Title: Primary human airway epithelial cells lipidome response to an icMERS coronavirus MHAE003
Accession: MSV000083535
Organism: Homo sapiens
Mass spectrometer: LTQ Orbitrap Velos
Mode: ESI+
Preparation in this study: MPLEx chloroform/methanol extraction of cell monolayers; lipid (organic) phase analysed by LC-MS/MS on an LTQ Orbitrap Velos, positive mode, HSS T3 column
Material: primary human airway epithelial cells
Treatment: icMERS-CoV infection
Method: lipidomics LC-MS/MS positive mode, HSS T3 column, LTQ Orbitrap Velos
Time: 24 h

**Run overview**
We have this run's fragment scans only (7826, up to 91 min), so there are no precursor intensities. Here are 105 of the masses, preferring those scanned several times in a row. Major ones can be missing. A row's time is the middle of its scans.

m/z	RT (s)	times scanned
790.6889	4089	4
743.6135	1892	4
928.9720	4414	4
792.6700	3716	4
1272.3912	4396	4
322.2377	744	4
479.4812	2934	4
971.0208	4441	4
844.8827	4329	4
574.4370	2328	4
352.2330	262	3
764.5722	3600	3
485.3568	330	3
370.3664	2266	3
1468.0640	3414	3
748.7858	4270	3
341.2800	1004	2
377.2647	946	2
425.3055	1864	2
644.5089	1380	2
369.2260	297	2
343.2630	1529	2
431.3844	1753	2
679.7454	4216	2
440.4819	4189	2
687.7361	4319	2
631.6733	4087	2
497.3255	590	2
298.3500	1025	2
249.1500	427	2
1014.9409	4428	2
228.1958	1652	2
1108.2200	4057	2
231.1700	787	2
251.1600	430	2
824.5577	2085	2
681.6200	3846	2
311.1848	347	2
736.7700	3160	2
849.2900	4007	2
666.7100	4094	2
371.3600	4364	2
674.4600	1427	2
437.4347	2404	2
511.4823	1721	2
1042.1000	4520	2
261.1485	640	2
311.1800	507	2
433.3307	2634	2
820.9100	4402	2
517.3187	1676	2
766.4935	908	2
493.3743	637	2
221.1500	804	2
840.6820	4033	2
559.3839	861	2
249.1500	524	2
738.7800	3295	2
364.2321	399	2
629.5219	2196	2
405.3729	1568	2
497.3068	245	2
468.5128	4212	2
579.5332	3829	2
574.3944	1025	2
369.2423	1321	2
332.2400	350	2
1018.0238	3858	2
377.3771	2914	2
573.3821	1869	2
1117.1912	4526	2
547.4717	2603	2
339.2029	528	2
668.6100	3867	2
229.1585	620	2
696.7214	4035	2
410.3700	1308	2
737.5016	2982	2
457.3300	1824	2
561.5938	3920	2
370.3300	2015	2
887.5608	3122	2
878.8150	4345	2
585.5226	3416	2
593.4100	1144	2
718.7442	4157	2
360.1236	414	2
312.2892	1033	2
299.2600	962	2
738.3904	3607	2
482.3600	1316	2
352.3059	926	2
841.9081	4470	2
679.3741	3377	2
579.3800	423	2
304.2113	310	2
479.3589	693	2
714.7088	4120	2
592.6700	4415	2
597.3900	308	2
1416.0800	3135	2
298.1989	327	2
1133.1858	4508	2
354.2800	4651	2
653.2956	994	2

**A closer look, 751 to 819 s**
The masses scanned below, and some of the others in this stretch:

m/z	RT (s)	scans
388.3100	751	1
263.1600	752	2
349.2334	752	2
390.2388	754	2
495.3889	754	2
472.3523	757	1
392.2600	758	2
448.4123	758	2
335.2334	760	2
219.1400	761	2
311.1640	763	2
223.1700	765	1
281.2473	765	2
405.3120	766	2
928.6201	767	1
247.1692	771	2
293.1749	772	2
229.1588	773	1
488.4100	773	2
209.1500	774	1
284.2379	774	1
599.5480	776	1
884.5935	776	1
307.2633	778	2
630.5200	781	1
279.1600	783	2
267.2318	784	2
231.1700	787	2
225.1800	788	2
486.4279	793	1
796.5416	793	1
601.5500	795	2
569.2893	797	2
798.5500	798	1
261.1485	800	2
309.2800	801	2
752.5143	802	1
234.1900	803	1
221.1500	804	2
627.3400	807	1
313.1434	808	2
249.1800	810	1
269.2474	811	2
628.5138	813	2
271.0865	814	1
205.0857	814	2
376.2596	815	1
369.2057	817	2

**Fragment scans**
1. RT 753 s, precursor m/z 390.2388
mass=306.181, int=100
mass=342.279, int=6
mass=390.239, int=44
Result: Likely formula C21H31N3O4 ([M+H]+, ion C21H32N3O4+).

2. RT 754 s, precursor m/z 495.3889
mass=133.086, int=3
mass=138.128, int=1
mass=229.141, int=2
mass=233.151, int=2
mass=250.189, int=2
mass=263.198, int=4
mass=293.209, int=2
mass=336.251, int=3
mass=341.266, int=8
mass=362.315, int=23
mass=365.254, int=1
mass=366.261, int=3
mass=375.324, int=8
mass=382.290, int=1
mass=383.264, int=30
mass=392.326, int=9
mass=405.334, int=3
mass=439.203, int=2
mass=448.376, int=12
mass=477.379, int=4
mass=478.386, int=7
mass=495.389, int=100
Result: Formula candidates: C27H51N4O4+, score 0.73. Top candidate: [M+H]+ of C27H50N4O4. If C27H51N4O4+: fragment formulas: 477.379 C27H49N4O3+, 392.326 C23H42N3O2+, 383.264 C19H35N4O4+, 362.315 C22H40N3O+. Mass differences fit H2O to 477.379.

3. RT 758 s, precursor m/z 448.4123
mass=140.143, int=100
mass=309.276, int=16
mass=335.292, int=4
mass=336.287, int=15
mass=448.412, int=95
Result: Formula candidates: C29H54NO2+, score 0.31. Low-mass fragments fit 140.143 C9H18N+.

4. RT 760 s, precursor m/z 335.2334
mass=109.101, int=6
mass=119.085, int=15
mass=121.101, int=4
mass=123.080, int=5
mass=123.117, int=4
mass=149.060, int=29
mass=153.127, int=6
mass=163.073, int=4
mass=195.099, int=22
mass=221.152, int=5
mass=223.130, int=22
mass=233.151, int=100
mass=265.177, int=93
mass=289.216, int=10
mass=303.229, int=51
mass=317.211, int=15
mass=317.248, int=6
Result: Low-mass fragments fit 119.085 C9H11+, 109.101 C8H13+.

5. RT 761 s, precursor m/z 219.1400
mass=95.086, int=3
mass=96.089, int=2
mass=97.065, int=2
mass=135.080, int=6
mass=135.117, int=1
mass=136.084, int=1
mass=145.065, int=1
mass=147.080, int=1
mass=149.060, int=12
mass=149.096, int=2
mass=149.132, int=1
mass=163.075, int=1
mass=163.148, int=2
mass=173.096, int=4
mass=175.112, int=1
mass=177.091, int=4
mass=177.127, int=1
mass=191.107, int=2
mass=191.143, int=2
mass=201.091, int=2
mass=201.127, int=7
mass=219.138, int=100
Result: Likely formula C14H18O2 ([M+H]+, ion C14H19O2+).

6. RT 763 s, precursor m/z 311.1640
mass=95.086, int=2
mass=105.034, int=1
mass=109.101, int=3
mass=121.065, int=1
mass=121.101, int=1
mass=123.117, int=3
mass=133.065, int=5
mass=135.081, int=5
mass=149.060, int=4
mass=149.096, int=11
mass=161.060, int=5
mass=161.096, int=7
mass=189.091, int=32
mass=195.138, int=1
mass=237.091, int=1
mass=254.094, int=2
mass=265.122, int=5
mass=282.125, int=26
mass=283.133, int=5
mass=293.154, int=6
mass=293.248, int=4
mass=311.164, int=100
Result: Peaks explained: 293.154 C20H21O2+, 189.091 C12H13O2+, 161.096 C11H13O+, 149.096 C10H13O+. Ion formula C20H23O3+; adduct and structure open.

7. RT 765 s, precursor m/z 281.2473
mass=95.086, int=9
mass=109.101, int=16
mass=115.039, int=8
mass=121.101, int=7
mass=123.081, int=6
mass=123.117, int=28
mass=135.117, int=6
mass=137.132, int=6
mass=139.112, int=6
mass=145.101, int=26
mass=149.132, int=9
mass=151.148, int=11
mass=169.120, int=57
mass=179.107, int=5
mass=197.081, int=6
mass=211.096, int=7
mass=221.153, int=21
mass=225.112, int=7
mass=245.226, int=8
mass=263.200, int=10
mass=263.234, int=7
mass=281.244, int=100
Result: Mass differences fit 2 H2O to 245.226. Low-mass fragments fit 151.148 C11H19+, 149.132 C11H17+, 123.117 C9H15+, 109.101 C8H13+, 95.086 C7H11+.

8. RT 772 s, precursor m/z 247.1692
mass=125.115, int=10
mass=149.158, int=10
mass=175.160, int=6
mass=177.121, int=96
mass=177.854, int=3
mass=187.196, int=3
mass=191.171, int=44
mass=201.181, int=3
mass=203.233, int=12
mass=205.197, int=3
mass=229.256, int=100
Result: Ion formula C16H23O2+; adduct and structure open. A better scan would help confirm this. Some main peaks are unassigned, so the spectrum may be mixed.

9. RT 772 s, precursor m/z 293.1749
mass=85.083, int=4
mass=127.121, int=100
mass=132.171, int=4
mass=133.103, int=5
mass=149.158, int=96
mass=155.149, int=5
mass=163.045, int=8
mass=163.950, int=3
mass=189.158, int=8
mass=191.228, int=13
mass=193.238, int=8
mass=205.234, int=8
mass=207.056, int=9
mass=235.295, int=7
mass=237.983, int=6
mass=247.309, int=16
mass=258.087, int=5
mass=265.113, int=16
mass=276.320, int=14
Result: Ion formula C17H25O4+; adduct and structure open. A better scan would help confirm this. Some main peaks are unassigned, so the spectrum may be mixed.

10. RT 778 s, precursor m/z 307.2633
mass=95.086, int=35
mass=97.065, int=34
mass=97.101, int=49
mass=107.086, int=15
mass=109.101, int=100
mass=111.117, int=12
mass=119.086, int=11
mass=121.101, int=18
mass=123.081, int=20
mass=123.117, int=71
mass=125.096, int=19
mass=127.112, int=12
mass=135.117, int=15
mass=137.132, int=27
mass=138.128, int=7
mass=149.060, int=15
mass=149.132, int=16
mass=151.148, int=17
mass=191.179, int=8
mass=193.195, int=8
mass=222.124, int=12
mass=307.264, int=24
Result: Assigned product ions: 123.117 C9H15+, 109.101 C8H13+, 97.101 C7H13+. Likely formula C20H34O2 ([M+H]+, ion C20H35O2+).

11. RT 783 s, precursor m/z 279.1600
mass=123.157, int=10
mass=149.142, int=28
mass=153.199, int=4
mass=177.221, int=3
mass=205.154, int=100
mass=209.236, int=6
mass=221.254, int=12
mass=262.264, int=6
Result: Tentative composition C16H23O4+. A better scan would help confirm this. Some main peaks are unassigned, so the spectrum may be mixed.

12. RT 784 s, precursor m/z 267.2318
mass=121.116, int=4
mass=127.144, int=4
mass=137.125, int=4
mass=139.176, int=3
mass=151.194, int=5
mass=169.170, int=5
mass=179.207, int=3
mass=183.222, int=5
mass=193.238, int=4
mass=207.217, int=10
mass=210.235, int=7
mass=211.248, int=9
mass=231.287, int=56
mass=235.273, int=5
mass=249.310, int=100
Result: Tentative composition C17H31O2+. A better scan would help confirm this. Some main peaks are unassigned, so the spectrum may be mixed.

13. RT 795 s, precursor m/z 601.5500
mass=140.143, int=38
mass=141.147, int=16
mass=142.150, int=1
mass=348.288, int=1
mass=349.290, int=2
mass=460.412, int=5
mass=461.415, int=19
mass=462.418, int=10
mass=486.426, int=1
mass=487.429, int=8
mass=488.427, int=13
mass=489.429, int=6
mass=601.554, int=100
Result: Likely inorganic or metal-containing ion. A better scan would help confirm this.

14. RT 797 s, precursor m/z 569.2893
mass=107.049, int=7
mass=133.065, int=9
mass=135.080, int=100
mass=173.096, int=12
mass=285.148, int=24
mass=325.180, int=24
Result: Assigned ions: 325.180 C21H25O3+, 285.148 C18H21O3+, 135.080 C9H11O+. [M+H]+ of C36H40O6; a weak lead is CC(C)(c1ccc(O)cc1)c1ccc(OCC(O)COc2ccc(C(C)(C)c3ccc(OCC4CO4)cc3)cc2)cc1 or something close to it. Likely class: Benzene and substituted derivatives.

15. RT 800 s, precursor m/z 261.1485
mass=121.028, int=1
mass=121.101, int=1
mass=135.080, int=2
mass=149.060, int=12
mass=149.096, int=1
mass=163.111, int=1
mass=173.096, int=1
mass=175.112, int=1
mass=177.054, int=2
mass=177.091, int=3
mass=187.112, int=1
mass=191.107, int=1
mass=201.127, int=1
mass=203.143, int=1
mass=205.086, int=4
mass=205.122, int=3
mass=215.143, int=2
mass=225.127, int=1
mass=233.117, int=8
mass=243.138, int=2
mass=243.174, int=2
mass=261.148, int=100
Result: Ion formula C16H21O3+; adduct and structure open.

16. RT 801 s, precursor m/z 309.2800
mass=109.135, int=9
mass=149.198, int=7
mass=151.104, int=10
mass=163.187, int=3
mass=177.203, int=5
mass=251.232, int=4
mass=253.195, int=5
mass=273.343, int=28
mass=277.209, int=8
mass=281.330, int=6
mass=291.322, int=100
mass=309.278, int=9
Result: Ion formula C20H37O2+; adduct and structure open. A better scan would help confirm this. Some main peaks are unassigned, so the spectrum may be mixed.

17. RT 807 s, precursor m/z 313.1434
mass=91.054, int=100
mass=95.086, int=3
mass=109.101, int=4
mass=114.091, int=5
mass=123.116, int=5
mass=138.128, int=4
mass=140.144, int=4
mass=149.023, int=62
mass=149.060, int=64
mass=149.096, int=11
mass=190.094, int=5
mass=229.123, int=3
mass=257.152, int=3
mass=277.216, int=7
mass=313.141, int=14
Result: Likely Benzyl butyl phthalate, CCCCOC(=O)c1ccccc1C(=O)OCc1ccccc1 or a close isomer (C19H20O4, [M+H]+). Likely class: Benzene and substituted derivatives.

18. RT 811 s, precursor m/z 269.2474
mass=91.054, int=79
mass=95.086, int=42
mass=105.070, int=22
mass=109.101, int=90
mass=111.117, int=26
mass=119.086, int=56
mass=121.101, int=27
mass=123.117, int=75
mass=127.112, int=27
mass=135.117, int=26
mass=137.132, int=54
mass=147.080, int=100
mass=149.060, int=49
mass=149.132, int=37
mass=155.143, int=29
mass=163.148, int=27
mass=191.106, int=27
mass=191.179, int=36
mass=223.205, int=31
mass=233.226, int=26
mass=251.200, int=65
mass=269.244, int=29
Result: Fragments: 123.117 C9H15+, 109.101 C8H13+, 91.054 C7H7+. Likely formula C17H32O2 ([M+H]+, ion C17H33O2+).

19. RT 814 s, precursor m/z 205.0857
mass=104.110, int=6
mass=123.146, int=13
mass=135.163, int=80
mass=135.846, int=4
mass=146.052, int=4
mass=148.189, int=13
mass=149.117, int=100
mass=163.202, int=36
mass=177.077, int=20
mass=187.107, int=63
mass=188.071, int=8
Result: Ion formula C12H13O3+; adduct and structure open. A better scan would help confirm this. Some main peaks are unassigned, so the spectrum may be mixed.

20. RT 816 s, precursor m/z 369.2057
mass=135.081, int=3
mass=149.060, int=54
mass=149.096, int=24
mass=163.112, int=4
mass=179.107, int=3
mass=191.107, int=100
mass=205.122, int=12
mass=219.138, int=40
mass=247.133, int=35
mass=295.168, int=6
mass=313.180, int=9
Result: Fragments: 219.138 C14H19O2+, 191.107 C12H15O2+, 149.060 C9H9O2+. Ion formula C23H29O4+; adduct and structure open. Likely class: Organooxygen compounds.

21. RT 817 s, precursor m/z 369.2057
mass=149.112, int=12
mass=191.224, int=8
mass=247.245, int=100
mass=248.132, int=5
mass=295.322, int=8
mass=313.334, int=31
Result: Ion formula C23H29O4+; adduct and structure open. A better scan would help confirm this. Some main peaks are unassigned, so the spectrum may be mixed.

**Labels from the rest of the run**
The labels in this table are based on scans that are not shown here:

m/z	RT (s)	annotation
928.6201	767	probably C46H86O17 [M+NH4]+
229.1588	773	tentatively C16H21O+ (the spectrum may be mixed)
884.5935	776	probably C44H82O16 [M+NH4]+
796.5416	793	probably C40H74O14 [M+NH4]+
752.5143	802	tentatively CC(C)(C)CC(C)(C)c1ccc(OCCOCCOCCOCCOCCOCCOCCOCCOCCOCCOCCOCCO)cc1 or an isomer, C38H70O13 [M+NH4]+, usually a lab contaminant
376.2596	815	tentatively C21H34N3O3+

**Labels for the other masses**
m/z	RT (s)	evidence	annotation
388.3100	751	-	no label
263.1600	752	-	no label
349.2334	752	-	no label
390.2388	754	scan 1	probably C21H31N3O4 [M+H]+
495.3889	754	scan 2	no label
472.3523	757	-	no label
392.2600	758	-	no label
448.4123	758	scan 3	no label
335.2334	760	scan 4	no label
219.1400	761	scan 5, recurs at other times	probably C14H18O2 [M+H]+ (perhaps background, or a peak's tail)
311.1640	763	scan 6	C20H23O3+
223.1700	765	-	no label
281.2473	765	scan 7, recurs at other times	no label (perhaps background, or a peak's tail)
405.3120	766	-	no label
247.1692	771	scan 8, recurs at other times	probably C16H23O2+ (the spectrum may be mixed) (perhaps background, or a peak's tail)
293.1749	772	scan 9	probably C17H25O4+ (the spectrum may be mixed)
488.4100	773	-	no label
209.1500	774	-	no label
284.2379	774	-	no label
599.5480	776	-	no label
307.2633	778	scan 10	probably C20H34O2 [M+H]+
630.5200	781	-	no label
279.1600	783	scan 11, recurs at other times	tentatively C16H23O4+ (the spectrum may be mixed) (perhaps background, or a peak's tail)
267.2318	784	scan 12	tentatively C17H31O2+ (the spectrum may be mixed)
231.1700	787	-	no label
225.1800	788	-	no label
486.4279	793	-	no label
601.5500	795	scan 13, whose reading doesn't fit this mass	no label
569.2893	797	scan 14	tentatively CC(C)(c1ccc(O)cc1)c1ccc(OCC(O)COc2ccc(C(C)(C)c3ccc(OCC4CO4)cc3)cc2)cc1 or an isomer, C36H40O6 [M+H]+, usually a lab contaminant
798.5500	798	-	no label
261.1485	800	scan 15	C16H21O3+
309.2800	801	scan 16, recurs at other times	probably C20H37O2+ (the spectrum may be mixed) (perhaps background, or a peak's tail)
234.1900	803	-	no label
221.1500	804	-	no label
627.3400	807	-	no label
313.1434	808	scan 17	likely Benzyl butyl phthalate or an isomer, C19H20O4 [M+H]+, usually a lab contaminant
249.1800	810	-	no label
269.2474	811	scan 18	probably C17H32O2 [M+H]+
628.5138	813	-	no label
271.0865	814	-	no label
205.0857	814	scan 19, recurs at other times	probably C12H13O3+ (the spectrum may be mixed) (perhaps background, or a peak's tail)
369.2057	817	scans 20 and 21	C23H29O4+